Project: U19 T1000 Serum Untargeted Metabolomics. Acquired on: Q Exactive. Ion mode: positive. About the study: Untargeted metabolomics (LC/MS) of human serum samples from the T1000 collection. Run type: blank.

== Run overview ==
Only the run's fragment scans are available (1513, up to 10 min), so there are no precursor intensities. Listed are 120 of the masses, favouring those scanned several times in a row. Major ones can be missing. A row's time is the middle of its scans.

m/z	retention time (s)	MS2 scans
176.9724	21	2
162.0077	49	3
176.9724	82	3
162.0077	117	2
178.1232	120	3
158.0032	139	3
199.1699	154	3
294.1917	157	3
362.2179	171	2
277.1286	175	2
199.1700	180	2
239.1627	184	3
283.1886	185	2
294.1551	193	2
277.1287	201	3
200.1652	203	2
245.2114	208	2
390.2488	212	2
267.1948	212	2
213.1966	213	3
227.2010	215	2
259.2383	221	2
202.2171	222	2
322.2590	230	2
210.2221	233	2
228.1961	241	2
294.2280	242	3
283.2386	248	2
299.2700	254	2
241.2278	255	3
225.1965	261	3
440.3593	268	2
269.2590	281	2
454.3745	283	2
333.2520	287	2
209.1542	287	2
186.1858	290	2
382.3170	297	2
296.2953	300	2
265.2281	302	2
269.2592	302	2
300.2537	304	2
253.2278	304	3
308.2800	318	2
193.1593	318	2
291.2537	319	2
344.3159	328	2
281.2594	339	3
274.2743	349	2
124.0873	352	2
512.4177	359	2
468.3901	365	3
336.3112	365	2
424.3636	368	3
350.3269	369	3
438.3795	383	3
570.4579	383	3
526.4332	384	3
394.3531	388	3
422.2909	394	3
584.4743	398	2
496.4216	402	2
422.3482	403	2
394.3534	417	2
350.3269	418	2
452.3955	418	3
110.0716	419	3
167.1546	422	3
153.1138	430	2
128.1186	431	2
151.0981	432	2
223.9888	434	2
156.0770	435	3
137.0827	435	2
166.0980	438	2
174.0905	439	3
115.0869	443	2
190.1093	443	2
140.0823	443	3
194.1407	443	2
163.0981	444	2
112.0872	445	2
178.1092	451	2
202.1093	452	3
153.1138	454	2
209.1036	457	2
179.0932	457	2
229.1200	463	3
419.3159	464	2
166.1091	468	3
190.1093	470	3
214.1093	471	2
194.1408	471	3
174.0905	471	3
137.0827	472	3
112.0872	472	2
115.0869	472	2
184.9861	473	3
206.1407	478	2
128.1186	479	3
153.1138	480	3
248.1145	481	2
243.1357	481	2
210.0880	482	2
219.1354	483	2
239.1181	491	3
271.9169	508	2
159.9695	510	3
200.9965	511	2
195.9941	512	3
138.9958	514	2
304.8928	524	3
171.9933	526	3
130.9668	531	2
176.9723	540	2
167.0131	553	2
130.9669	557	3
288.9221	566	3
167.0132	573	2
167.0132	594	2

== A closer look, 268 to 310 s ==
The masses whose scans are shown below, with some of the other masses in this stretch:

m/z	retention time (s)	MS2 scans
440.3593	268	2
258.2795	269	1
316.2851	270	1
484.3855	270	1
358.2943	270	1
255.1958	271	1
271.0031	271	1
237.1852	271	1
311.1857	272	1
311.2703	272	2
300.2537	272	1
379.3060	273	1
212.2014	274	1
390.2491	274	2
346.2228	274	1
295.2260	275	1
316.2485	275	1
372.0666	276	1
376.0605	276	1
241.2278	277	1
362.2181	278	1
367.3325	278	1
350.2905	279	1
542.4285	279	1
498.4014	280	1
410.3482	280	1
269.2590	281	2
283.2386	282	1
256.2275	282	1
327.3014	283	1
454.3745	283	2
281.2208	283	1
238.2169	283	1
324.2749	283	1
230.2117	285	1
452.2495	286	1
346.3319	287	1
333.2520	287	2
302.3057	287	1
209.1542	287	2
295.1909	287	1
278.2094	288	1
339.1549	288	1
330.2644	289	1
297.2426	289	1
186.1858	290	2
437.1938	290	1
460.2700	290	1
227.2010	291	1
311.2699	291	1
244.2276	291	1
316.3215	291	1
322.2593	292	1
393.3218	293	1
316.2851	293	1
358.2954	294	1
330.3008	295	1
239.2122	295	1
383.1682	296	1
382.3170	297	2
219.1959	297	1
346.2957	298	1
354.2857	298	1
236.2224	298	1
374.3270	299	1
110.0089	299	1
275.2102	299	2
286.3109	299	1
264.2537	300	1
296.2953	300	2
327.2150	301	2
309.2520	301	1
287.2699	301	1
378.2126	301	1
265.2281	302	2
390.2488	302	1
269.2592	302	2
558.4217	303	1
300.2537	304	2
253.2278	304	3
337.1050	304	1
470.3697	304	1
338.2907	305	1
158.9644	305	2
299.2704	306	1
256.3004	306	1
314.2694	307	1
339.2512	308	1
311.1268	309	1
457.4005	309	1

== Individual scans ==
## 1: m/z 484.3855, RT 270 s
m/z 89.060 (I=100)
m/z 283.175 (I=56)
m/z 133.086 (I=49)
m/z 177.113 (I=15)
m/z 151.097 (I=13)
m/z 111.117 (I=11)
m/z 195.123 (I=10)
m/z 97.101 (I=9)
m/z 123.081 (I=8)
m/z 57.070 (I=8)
C24H54NO8+; most likely C24H50O8 as [M+NH4]+. No structure assigned.
Candidates for C24H50O8 [M+NH4]+, with the chance of each:
- OCCCCCCCCCCCCOCCOCCOCCOCCOCCOCCO, p=26%
- CCCCCCCCCCC(O)COCCOCCOCCOCCOCCOCCO, p=6%
- not listed, p=68%
Peak formulas, by exact mass:
- 57.070 C4H9+
- 89.060 C4H9O2+
- 97.101 C7H13+
- 111.117 C8H15+
- 123.081 C8H11O+
- 133.086 C6H13O3+
- 151.097 C6H15O4+
- 177.113 C8H17O4+
- 195.123 C8H19O5+
- 283.175 C12H27O7+

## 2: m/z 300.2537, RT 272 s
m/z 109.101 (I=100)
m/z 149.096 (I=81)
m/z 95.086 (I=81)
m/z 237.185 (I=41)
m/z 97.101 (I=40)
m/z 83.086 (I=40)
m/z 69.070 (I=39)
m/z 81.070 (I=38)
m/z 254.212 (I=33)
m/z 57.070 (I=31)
Ion formula C17H34NO3+; adduct and structure open.
Peak formulas, by exact mass:
- 57.070 C4H9+
- 69.070 C5H9+
- 81.070 C6H9+
- 83.086 C6H11+
- 95.086 C7H11+
- 97.101 C7H13+
- 109.101 C8H13+
- 149.096 C10H13O+
- 237.185 C15H25O2+
- 254.212 C15H28NO2+ (loss of C2H6O)

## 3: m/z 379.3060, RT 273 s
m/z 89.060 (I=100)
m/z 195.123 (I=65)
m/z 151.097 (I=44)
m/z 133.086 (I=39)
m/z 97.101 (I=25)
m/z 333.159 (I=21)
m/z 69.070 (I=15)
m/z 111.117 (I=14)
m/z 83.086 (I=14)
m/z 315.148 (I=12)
C20H43O6+; most likely C20H42O6 as [M+H]+. No structure assigned.
Candidates for C20H42O6 [M+H]+, with the chance of each:
- OCCCCCCCCCCCCOCCOCCOCCOCCO, p=24%
- not listed, p=76%
Peak formulas, by exact mass:
- 69.070 C5H9+
- 83.086 C6H11+
- 89.060 C4H9O2+
- 97.101 C7H13+
- 111.117 C8H15+
- 133.086 C6H13O3+
- 151.097 C6H15O4+
- 195.123 C8H19O5+

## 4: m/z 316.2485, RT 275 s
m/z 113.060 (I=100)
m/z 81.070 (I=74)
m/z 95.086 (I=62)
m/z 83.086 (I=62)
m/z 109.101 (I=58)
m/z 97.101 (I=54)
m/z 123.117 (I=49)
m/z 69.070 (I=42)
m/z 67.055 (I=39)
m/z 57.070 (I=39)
Ion formula C17H34NO4+; adduct and structure open.
Peak formulas, by exact mass:
- 57.070 C4H9+
- 67.055 C5H7+
- 69.070 C5H9+
- 81.070 C6H9+
- 83.086 C6H11+
- 95.086 C7H11+
- 97.101 C7H13+
- 109.101 C8H13+
- 113.060 C6H9O2+
- 123.117 C9H15+

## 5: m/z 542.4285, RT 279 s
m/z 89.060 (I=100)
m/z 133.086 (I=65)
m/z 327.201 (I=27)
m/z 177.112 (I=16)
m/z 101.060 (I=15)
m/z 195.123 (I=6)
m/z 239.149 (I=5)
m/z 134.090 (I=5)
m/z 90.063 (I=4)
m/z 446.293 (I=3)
C27H60NO9+; most likely C27H56O9 as [M+NH4]+. No structure assigned. Class: Organooxygen compounds.
Candidates for C27H56O9 [M+NH4]+, with the chance of each:
- CCCCCCCCCCCOCCOCCOCCOCCOCCOCCOCCOCCO, p=18%
- CCCCCCCCCC(C)OCCOCCOCCOCCOCCOCCOCCOCCO (in silico), p=10%
- CCCCCCCCC(CC)OCCOCCOCCOCCOCCOCCOCCOCCO (in silico), p=4%
- not listed, p=68%
Peak formulas, by exact mass:
- 89.060 C4H9O2+
- 101.060 C5H9O2+
- 133.086 C6H13O3+
- 177.112 C8H17O4+
- 195.123 C8H19O5+
- 239.149 C10H23O6+
- 327.201 C14H31O8+

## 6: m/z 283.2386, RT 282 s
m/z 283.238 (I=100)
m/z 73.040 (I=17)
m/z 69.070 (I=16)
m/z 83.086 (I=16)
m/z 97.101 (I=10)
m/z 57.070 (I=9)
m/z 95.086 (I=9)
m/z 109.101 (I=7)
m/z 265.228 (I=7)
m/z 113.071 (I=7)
The ion is best explained as C16H31N2O2+.
Peak formulas, by exact mass:
- 57.070 C4H9+
- 69.070 C5H9+
- 73.040 C2H5N2O+
- 83.086 C6H11+
- 95.086 C7H11+
- 97.101 C7H13+
- 109.101 C8H13+
- 113.071 C5H9N2O+
- 265.228 C16H29N2O+ (loss of H2O)
- 283.238 precursor

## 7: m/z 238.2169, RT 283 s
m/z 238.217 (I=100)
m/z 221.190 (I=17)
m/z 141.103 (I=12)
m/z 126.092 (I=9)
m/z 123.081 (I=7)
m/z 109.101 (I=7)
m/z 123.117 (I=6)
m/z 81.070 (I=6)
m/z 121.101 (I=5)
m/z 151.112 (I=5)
Ion formula C15H28NO+; adduct and structure open.
Peak formulas, by exact mass:
- 81.070 C6H9+
- 109.101 C8H13+
- 121.101 C9H13+
- 123.081 C8H11O+
- 123.117 C9H15+
- 126.092 C7H12NO+
- 151.112 C10H15O+ (loss of C5H13N)
- 221.190 C15H25O+ (loss of NH3)
- 238.217 precursor

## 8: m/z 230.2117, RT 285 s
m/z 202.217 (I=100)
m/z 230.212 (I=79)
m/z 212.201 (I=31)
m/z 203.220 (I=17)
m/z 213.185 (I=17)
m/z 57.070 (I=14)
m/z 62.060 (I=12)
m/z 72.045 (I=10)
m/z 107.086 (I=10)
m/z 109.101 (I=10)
Ion formula C13H28NO2+; adduct and structure open.
Peak formulas, by exact mass:
- 57.070 C4H9+
- 62.060 C2H8NO+
- 72.045 C3H6NO+
- 107.086 C8H11+
- 109.101 C8H13+
- 202.217 C12H28NO+ (loss of CO)
- 212.201 C13H26NO+ (loss of H2O)
- 213.185 C13H25O2+ (loss of NH3)
- 230.212 precursor

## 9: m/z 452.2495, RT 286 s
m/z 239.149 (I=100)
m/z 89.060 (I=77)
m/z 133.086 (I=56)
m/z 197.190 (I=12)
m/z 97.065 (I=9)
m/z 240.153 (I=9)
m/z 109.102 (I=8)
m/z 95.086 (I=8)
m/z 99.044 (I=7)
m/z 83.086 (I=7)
Candidate ion formulas, none certain: C20H38NO10+, score 0.87. If right, neutral C20H34O10, [M+NH4]+. Under C20H38NO10+: fragments: 239.149 C10H23O6+, 197.190 C13H25O+, 133.086 C6H13O3+, 109.102 C8H13+, 99.044 C5H7O2+, 97.065 C6H9O+, 95.086 C7H11+, 89.060 C4H9O2+, 83.086 C6H11+. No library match.

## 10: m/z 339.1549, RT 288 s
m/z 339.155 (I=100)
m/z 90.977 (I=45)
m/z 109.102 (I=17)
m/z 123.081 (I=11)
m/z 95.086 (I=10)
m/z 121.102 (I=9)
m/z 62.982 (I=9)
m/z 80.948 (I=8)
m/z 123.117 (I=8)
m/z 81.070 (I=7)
Best ion formula, uncertain: C16H23N2O6+. This spectrum alone may not be enough to confirm it.
Peak formulas, by exact mass:
- 81.070 C6H9+
- 95.086 C7H11+
- 109.102 C8H13+
- 121.102 C9H13+
- 123.081 C8H11O+
- 123.117 C9H15+
- 339.155 precursor

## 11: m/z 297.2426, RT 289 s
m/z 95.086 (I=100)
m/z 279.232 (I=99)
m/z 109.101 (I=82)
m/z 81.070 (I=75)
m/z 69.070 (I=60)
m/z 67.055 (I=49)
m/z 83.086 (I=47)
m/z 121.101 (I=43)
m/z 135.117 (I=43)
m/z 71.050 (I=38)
Ion formula C18H33O3+; adduct and structure open.
Peak formulas, by exact mass:
- 67.055 C5H7+
- 69.070 C5H9+
- 71.050 C4H7O+
- 81.070 C6H9+
- 83.086 C6H11+
- 95.086 C7H11+
- 109.101 C8H13+
- 121.101 C9H13+
- 135.117 C10H15+
- 279.232 C18H31O2+ (loss of H2O)

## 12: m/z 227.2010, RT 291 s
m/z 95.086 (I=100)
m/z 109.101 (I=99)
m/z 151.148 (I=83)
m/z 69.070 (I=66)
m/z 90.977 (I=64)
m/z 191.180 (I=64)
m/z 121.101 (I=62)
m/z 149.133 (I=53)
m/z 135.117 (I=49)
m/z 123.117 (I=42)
Ion formula C14H27O2+; adduct and structure open.
Peak formulas, by exact mass:
- 69.070 C5H9+
- 95.086 C7H11+
- 109.101 C8H13+
- 121.101 C9H13+
- 123.117 C9H15+
- 149.133 C11H17+
- 151.148 C11H19+ (loss of C3H8O2)
- 191.180 C14H23+ (loss of 2 H2O)

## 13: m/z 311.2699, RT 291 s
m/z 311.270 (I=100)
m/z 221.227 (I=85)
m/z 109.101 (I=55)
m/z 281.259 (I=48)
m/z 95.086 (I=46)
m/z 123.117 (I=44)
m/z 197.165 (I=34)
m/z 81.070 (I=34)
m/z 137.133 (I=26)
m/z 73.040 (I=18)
Ion formula C18H35N2O2+; adduct and structure open.
Peak formulas, by exact mass:
- 73.040 C2H5N2O+
- 81.070 C6H9+
- 95.086 C7H11+
- 109.101 C8H13+
- 123.117 C9H15+
- 137.133 C10H17+
- 197.165 C11H21N2O+
- 221.227 C16H29+ (loss of C2H6N2O2)
- 281.259 C17H33N2O+ (loss of CH2O)
- 311.270 precursor

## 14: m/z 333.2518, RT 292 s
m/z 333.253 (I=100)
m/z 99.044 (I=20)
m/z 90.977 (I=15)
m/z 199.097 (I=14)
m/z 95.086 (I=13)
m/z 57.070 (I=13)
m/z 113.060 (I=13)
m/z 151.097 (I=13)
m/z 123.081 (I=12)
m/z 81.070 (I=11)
Ion formula C18H34N2NaO2+; adduct and structure open. This ion alone may not settle the call.
Peak formulas, by exact mass:
- 57.070 C4H9+
- 81.070 C6H9+
- 95.086 C7H11+
- 99.044 C5H7O2+
- 113.060 C6H9O2+
- 123.081 C8H11O+
- 333.253 precursor

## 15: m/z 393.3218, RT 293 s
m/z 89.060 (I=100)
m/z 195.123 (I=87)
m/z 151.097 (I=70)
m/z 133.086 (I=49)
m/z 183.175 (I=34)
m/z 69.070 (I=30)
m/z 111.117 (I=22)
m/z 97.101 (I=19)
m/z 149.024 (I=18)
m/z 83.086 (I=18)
C21H45O6+; most likely C21H44O6 as [M+H]+. No structure assigned.
Peak formulas, by exact mass:
- 69.070 C5H9+
- 83.086 C6H11+
- 97.101 C7H13+
- 111.117 C8H15+
- 151.097 C6H15O4+
- 183.175 C12H23O+
- 195.123 C8H19O5+

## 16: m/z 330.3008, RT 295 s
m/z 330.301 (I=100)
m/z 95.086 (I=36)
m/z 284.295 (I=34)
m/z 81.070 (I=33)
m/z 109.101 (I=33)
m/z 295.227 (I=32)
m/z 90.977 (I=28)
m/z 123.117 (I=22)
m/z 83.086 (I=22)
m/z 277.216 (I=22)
Ion formula C19H40NO3+; adduct and structure open.
Peak formulas, by exact mass:
- 81.070 C6H9+
- 83.086 C6H11+
- 95.086 C7H11+
- 109.101 C8H13+
- 123.117 C9H15+
- 284.295 C18H38NO+ (loss of CH2O2)
- 330.301 precursor

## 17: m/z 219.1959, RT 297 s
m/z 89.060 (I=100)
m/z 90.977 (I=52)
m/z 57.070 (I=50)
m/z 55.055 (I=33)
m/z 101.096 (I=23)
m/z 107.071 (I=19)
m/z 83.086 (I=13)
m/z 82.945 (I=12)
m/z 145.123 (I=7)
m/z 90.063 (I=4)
[M+H]+ of C12H26O3; best candidate, uncertain: 1-[2-(2-butoxyethoxy)ethoxy]butane, CCCCOCCOCCOCCCC. Class: Organooxygen compounds.
Candidates for C12H26O3 [M+H]+, with the chance of each:
- 1-[2-(2-butoxyethoxy)ethoxy]butane, CCCCOCCOCCOCCCC, p=50%
- not listed, p=50%
Peak formulas, by exact mass:
- 55.055 C4H7+
- 57.070 C4H9+
- 83.086 C6H11+
- 101.096 C6H13O+
- 107.071 C4H11O3+
- 145.123 C8H17O2+ (loss of C4H10O)

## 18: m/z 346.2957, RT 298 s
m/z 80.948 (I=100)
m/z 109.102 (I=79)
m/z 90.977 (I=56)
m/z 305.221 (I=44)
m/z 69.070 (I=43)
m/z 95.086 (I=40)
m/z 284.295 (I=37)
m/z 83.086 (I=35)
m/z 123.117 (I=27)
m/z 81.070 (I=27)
Ion formula C19H40NO4+; adduct and structure open. This scan alone may not settle the call.
Peak formulas, by exact mass:
- 69.070 C5H9+
- 81.070 C6H9+
- 83.086 C6H11+
- 95.086 C7H11+
- 109.102 C8H13+
- 123.117 C9H15+
- 284.295 C18H38NO+ (loss of CH2O3)

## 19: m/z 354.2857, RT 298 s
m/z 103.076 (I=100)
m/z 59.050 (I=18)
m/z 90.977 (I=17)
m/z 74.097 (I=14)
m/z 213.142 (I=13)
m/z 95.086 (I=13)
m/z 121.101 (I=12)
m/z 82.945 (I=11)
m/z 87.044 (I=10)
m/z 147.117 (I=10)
[M+NH4]+ of C17H36O6; best candidate, uncertain: CCCCOCCOCCOCOCCOCCOCCCC. This scan alone may not settle the call.
Candidates for C17H36O6 [M+NH4]+, with the chance of each:
- CCCCOCCOCCOCOCCOCCOCCCC, p=56%
- not listed, p=44%
Peak formulas, by exact mass:
- 59.050 C3H7O+
- 87.044 C4H7O2+
- 95.086 C7H11+
- 103.076 C5H11O2+
- 121.101 C9H13+
- 147.117 C11H15+

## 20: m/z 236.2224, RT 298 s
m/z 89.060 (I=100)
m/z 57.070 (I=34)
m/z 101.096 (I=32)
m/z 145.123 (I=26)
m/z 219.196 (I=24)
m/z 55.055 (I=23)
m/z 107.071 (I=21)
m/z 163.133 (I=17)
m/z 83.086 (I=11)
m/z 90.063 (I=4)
Comes out with scan 17, and the two masses fit one molecule, C12H26O3, as [M+H]+ there and [M+NH4]+ here. [M+NH4]+ of C12H26O3, probably 1-[2-(2-butoxyethoxy)ethoxy]butane, CCCCOCCOCCOCCCC. Class: Organooxygen compounds.
Candidates for C12H26O3 [M+NH4]+, with the chance of each:
- 1-[2-(2-butoxyethoxy)ethoxy]butane, CCCCOCCOCCOCCCC, p=75%
- not listed, p=25%
Peak formulas, by exact mass:
- 55.055 C4H7+
- 57.070 C4H9+ (*CCCC)
- 83.086 C6H11+
- 101.096 C6H13O+ (*CCOCCCC)
- 107.071 C4H11O3+
- 163.133 C8H19O3+ (*OCCOCCOCCCC)
- 219.196 C12H27O3+ (loss of NH3)

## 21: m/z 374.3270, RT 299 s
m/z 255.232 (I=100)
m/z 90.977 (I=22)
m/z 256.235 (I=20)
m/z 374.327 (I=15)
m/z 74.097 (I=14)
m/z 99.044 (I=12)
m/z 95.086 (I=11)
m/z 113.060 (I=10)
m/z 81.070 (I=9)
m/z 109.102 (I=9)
Best ion formula, uncertain: C21H44NO4+.
Peak formulas, by exact mass:
- 74.097 C4H12N+
- 81.070 C6H9+
- 95.086 C7H11+
- 99.044 C5H7O2+
- 109.102 C8H13+
- 113.060 C6H9O2+
- 255.232 C16H31O2+
- 374.327 precursor

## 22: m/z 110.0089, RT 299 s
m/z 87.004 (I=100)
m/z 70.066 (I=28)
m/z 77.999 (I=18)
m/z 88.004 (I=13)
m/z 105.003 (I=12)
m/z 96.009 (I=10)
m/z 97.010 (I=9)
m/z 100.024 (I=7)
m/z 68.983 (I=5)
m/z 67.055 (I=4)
Likely magnesium adduct ion: MgC3H4NO2+.

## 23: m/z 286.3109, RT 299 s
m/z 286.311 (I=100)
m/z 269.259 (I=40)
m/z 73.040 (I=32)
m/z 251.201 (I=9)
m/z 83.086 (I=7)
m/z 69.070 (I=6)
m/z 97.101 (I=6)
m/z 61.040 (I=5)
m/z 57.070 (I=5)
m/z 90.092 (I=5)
Small ions: 90.092 C4H12NO+, 83.086 C6H11+, 73.040 C2H5N2O+, 69.070 C5H9+, 57.070 C4H9+. Formula: undetermined. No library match.

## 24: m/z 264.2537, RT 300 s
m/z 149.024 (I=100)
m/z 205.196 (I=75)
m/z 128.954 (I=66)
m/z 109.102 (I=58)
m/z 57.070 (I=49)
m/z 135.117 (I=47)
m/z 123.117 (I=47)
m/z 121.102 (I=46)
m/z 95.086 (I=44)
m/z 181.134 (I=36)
Small ions: 57.070 C4H9+. Formula: undetermined. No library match.

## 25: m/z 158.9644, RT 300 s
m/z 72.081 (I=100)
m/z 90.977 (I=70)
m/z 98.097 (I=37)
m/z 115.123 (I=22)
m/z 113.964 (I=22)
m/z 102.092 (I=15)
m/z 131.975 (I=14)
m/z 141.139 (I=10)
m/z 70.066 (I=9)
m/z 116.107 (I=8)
Reads as salt cluster ion. This scan alone may not settle the call.

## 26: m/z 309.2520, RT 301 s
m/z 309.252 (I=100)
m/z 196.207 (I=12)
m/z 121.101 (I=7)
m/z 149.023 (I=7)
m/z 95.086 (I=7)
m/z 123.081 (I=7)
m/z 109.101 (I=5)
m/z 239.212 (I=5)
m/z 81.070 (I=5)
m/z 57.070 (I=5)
C16H34N2NaO2+; most likely C16H34N2O2 as [M+Na]+. No structure assigned. This ion alone may not settle the call.
Peak formulas, by exact mass:
- 57.070 C4H9+
- 81.070 C6H9+
- 95.086 C7H11+
- 109.101 C8H13+
- 121.101 C9H13+
- 123.081 C8H11O+
- 196.207 C13H26N+
- 239.212 C14H27N2O+
- 309.252 precursor

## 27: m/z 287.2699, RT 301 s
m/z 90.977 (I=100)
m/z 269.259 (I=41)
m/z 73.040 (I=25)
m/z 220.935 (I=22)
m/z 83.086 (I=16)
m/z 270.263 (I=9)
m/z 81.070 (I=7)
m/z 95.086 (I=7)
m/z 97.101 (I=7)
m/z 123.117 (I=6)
Elutes with scan 26, and the two masses fit one molecule, C16H34N2O2, as [M+Na]+ there and [M+H]+ here. The ion is then C16H35N2O2+.

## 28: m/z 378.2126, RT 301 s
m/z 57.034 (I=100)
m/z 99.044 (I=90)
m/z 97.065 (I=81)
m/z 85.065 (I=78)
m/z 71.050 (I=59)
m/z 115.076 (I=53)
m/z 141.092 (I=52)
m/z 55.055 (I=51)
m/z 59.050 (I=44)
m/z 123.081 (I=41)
Ion formula C17H32NO8+; adduct and structure open.
Candidates for C17H28O8 [M+NH4]+, with the chance of each:
- C(OCC(COCC1CO1)(COCC1CO1)COCC1CO1)C1CO1, p=23%
- not listed, p=77%
Peak formulas, by exact mass:
- 55.055 C4H7+
- 57.034 C3H5O+
- 59.050 C3H7O+
- 71.050 C4H7O+
- 85.065 C5H9O+
- 97.065 C6H9O+
- 99.044 C5H7O2+
- 115.076 C6H11O2+
- 123.081 C8H11O+
- 141.092 C8H13O2+

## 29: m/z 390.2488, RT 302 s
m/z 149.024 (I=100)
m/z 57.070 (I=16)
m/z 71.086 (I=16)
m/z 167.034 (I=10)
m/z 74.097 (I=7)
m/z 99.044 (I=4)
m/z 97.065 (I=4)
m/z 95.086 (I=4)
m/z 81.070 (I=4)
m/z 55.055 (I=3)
Small ions: 74.097 C4H12N+, 71.086 C5H11+, 57.070 C4H9+. Formula: undetermined. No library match.

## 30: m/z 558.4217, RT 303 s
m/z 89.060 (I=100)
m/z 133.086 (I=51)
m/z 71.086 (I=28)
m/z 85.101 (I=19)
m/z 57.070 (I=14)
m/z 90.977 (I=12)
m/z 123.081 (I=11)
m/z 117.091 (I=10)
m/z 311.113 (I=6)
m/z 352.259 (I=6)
[M+NH4]+ of C27H56O10; best candidate, uncertain: CCCCCCCCCOCCOCCOCCOCCOCCOCCOCCOCCOCCO. Class: Organooxygen compounds.
Candidates for C27H56O10 [M+NH4]+, with the chance of each:
- CCCCCCCCCOCCOCCOCCOCCOCCOCCOCCOCCOCCO, p=52%
- not listed, p=48%
Peak formulas, by exact mass:
- 57.070 C4H9+
- 71.086 C5H11+
- 85.101 C6H13+
- 89.060 C4H9O2+
- 117.091 C6H13O2+
- 123.081 C8H11O+
- 133.086 C6H13O3+

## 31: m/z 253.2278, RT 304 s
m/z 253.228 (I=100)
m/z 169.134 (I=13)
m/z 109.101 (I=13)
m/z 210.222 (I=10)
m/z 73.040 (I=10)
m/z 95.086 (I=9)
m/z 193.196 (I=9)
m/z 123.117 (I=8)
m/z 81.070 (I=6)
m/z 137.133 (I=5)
Best ion formula, uncertain: C15H29N2O+.
Peak formulas, by exact mass:
- 73.040 C2H5N2O+
- 81.070 C6H9+
- 95.086 C7H11+
- 109.101 C8H13+
- 123.117 C9H15+
- 137.133 C10H17+
- 169.134 C9H17N2O+ (loss of C6H12)
- 193.196 C14H25+ (loss of CH4N2O)
- 210.222 C14H28N+ (loss of HNCO)
- 253.228 precursor

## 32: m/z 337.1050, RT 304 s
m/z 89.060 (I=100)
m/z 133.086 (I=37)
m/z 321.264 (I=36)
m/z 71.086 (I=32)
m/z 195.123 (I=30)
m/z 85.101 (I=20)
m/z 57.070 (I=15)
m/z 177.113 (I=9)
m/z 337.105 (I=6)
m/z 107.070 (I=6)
Best ion formula, uncertain: C18H18NaO5+. This ion alone may not settle the call.
Peak formulas, by exact mass:
- 57.070 C4H9+
- 71.086 C5H11+
- 85.101 C6H13+
- 107.070 C4H11O3+
- 337.105 precursor

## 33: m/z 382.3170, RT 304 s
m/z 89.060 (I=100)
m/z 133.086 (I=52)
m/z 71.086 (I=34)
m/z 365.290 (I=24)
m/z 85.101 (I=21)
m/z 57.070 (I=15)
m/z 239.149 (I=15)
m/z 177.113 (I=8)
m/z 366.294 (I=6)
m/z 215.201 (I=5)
Tentatively 3,6,9,12,15-Pentaoxatetracosan-1-ol, CCCCCCCCCOCCOCCOCCOCCOCCO or a related isomer (C19H40O6, [M+NH4]+). Class: Organooxygen compounds.
Candidates for C19H40O6 [M+NH4]+, with the chance of each:
- 3,6,9,12,15-Pentaoxatetracosan-1-ol, CCCCCCCCCOCCOCCOCCOCCOCCO, p=37%
- CCC(C)CCCCCOCCOCCOCCOCCOCCO, p=7%
- CCCCCCC(C)COCCOCCOCCOCCOCCO, p=7%
- CCCC(C)CCCCOCCOCCOCCOCCOCCO, p=5%
- CCCCCC(C)CCOCCOCCOCCOCCOCCO, p=5%
- not listed, p=39%
Peak formulas, by exact mass:
- 57.070 C4H9+
- 71.086 C5H11+
- 85.101 C6H13+
- 89.060 C4H9O2+
- 133.086 C6H13O3+
- 177.113 C8H17O4+
- 239.149 C10H23O6+
- 365.290 C19H41O6+ (loss of NH3)

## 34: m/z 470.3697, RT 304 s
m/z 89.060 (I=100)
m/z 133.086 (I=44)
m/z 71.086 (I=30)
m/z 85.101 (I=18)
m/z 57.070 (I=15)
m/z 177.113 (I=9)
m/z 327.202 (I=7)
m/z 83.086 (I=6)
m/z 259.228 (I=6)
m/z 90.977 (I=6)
Tentatively CCCCCCCCCOCCOCCOCCOCCOCCOCCOCCO or a related isomer (C23H48O8, [M+NH4]+). Class: Organooxygen compounds.
Candidates for C23H48O8 [M+NH4]+, with the chance of each:
- CCCCCCCCCOCCOCCOCCOCCOCCOCCOCCO, p=41%
- CCC(C)CCCCCOCCOCCOCCOCCOCCOCCOCCO (in silico), p=3%
- CC(C)CCCCCCOCCOCCOCCOCCOCCOCCOCCO (in silico), p=3%
- not listed, p=53%
Peak formulas, by exact mass:
- 57.070 C4H9+
- 71.086 C5H11+
- 83.086 C6H11+
- 85.101 C6H13+
- 89.060 C4H9O2+
- 133.086 C6H13O3+
- 177.113 C8H17O4+
- 327.202 C14H31O8+

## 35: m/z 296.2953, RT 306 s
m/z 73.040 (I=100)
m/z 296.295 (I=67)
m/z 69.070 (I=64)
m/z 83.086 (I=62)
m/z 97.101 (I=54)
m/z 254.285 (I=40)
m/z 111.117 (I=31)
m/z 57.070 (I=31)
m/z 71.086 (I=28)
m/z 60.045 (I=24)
Ion formula C19H38NO+; adduct and structure open.
Peak formulas, by exact mass:
- 57.070 C4H9+
- 60.045 C2H6NO+
- 69.070 C5H9+
- 71.086 C5H11+
- 83.086 C6H11+
- 97.101 C7H13+
- 111.117 C8H15+
- 254.285 C17H36N+ (loss of C2H2O)
- 296.295 precursor

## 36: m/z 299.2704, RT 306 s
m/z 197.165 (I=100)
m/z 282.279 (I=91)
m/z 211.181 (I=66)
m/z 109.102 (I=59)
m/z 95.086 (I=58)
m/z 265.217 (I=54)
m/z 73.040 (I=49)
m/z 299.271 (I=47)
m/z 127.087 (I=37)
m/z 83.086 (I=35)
Small ions: 127.087 C6H11N2O+, 109.102 C8H13+, 95.086 C7H11+, 83.086 C6H11+, 73.040 C2H5N2O+. Formula: undetermined. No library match.

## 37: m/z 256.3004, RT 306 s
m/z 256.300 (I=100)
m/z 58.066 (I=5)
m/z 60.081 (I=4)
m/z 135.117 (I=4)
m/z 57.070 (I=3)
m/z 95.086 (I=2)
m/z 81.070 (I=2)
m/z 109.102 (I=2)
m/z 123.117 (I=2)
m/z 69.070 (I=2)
Ion formula C17H38N+; adduct and structure open.

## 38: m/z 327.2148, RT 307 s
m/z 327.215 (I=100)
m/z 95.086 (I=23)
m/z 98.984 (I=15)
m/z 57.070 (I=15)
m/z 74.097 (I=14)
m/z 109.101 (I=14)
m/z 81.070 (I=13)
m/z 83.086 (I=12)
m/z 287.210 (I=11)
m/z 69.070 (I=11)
Small ions: 109.101 C8H13+, 95.086 C7H11+, 83.086 C6H11+, 81.070 C6H9+, 74.097 C4H12N+, 69.070 C5H9+, 57.070 C4H9+. Formula: undetermined. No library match.

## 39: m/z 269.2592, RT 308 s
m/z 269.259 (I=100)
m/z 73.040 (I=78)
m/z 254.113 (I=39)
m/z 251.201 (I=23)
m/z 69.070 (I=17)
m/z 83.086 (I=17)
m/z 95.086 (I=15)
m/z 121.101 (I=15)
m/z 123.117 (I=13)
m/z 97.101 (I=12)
Appears at about the same time as scan 26, and together they fit one molecule, C16H34N2O2, as [M+Na]+ there and [M+H-H2O]+ here. The ion is then C16H33N2O+.
Peak formulas, by exact mass:
- 69.070 C5H9+
- 73.040 C2H5N2O+
- 83.086 C6H11+
- 95.086 C7H11+
- 97.101 C7H13+
- 121.101 C9H13+
- 123.117 C9H15+
- 269.259 precursor

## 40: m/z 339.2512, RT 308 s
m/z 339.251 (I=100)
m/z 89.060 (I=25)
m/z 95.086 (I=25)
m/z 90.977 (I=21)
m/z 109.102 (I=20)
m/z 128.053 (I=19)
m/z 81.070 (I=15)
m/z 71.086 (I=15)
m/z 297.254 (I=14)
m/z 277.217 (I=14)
Ion formula C18H36NaO4+; adduct and structure open. This ion alone may not settle the call.
Peak formulas, by exact mass:
- 71.086 C5H11+
- 81.070 C6H9+
- 95.086 C7H11+
- 109.102 C8H13+
- 339.251 precursor

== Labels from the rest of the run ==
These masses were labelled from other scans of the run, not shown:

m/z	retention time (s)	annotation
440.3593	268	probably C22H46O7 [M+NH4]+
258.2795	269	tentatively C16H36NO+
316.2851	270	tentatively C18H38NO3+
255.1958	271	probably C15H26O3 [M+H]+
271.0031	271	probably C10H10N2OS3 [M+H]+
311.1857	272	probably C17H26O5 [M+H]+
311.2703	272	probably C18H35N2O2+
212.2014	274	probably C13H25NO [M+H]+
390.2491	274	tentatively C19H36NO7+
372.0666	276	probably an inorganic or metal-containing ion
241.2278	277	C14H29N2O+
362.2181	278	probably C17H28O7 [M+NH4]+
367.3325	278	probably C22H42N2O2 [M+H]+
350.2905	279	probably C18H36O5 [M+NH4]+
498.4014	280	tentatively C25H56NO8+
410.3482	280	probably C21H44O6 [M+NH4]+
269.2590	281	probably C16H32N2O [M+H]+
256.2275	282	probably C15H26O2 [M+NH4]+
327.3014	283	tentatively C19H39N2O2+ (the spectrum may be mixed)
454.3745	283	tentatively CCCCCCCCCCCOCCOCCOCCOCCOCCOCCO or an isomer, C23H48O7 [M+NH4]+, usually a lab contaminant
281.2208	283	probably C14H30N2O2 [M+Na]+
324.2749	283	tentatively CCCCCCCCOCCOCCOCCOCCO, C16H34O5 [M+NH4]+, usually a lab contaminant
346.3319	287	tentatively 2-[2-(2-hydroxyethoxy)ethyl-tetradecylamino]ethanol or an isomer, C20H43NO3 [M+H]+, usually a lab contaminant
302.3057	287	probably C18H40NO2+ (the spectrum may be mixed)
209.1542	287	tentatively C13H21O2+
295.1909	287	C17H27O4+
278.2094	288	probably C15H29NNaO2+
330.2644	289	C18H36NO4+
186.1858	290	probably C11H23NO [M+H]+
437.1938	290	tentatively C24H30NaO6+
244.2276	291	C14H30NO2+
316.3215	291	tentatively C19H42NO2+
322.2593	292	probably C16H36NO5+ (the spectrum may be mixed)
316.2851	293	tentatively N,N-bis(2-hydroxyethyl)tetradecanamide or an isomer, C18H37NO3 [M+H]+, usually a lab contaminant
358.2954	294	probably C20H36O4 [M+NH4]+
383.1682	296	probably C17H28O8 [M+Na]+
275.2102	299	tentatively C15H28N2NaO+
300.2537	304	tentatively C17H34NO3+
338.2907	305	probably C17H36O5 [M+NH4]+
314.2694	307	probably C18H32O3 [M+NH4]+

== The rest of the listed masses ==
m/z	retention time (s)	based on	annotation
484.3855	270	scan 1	probably C24H50O8 [M+NH4]+
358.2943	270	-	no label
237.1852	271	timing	probably [M+H-H2O]+ of the molecule that gives 255.1958 (C15H26O3)
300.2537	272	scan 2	C17H34NO3+
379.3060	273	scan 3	probably C20H42O6 [M+H]+
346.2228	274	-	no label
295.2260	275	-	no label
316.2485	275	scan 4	C17H34NO4+
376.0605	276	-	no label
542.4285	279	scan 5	probably C27H56O9 [M+NH4]+
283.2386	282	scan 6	C16H31N2O2+
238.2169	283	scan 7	C15H28NO+
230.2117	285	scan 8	C13H28NO2+
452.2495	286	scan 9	no label
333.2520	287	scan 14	probably C18H34N2NaO2+
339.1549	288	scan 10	tentatively C16H23N2O6+
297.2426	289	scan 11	C18H33O3+
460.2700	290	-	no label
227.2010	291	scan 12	C14H27O2+
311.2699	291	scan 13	C18H35N2O2+
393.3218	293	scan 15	probably C21H44O6 [M+H]+
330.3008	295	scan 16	C19H40NO3+
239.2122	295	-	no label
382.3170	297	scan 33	tentatively 3,6,9,12,15-Pentaoxatetracosan-1-ol or an isomer, C19H40O6 [M+NH4]+, usually a lab contaminant
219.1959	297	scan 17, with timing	probably [M+H]+ of the molecule that gives 236.2224 (likely 1-[2-(2-butoxyethoxy)ethoxy]butane), usually a lab contaminant
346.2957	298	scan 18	probably C19H40NO4+
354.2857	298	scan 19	tentatively CCCCOCCOCCOCOCCOCCOCCCC, C17H36O6 [M+NH4]+, usually a lab contaminant
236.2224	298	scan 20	likely 1-[2-(2-butoxyethoxy)ethoxy]butane, C12H26O3 [M+NH4]+, usually a lab contaminant
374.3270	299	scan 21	tentatively C21H44NO4+
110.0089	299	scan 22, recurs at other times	probably a magnesium adduct ion (perhaps background, or a peak's tail)
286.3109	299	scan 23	no label
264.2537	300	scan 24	no label
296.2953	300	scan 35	C19H38NO+
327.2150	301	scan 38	no label
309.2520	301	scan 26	probably C16H34N2O2 [M+Na]+
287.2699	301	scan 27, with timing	probably [M+H]+ of the molecule that gives 309.2520 (C16H34N2O2)
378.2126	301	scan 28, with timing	probably [M+NH4]+ of the molecule that gives 383.1682 (C17H28O8)
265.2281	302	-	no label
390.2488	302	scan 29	no label
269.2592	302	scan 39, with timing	probably [M+H-H2O]+ of the molecule that gives 309.2520 (C16H34N2O2)
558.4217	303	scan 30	tentatively CCCCCCCCCOCCOCCOCCOCCOCCOCCOCCOCCOCCO, C27H56O10 [M+NH4]+, usually a lab contaminant
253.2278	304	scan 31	tentatively C15H29N2O+
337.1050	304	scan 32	tentatively C18H18NaO5+
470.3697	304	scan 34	tentatively CCCCCCCCCOCCOCCOCCOCCOCCOCCOCCO or an isomer, C23H48O8 [M+NH4]+, usually a lab contaminant
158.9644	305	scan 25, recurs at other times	probably a salt cluster ion (perhaps background, or a peak's tail)
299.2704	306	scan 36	no label
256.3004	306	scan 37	probably C17H38N+
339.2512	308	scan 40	probably C18H36NaO4+
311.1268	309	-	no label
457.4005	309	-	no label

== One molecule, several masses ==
- At 271 s, 2 masses probably come from one molecule, C15H26O3: 255.1958 [M+H]+ and 237.1852 [M+H-H2O]+.
- At 296 s, 2 masses probably come from one molecule, C17H28O8: 383.1682 [M+Na]+ and 378.2126 [M+NH4]+.
- At 298 s, 2 masses probably come from one molecule, likely 1-[2-(2-butoxyethoxy)ethoxy]butane (C12H26O3), usually a lab contaminant: 236.2224 [M+NH4]+ and 219.1959 [M+H]+.
- At 301 s, 3 masses probably come from one molecule, C16H34N2O2: 309.2520 [M+Na]+, 287.2699 [M+H]+ and 269.2592 [M+H-H2O]+.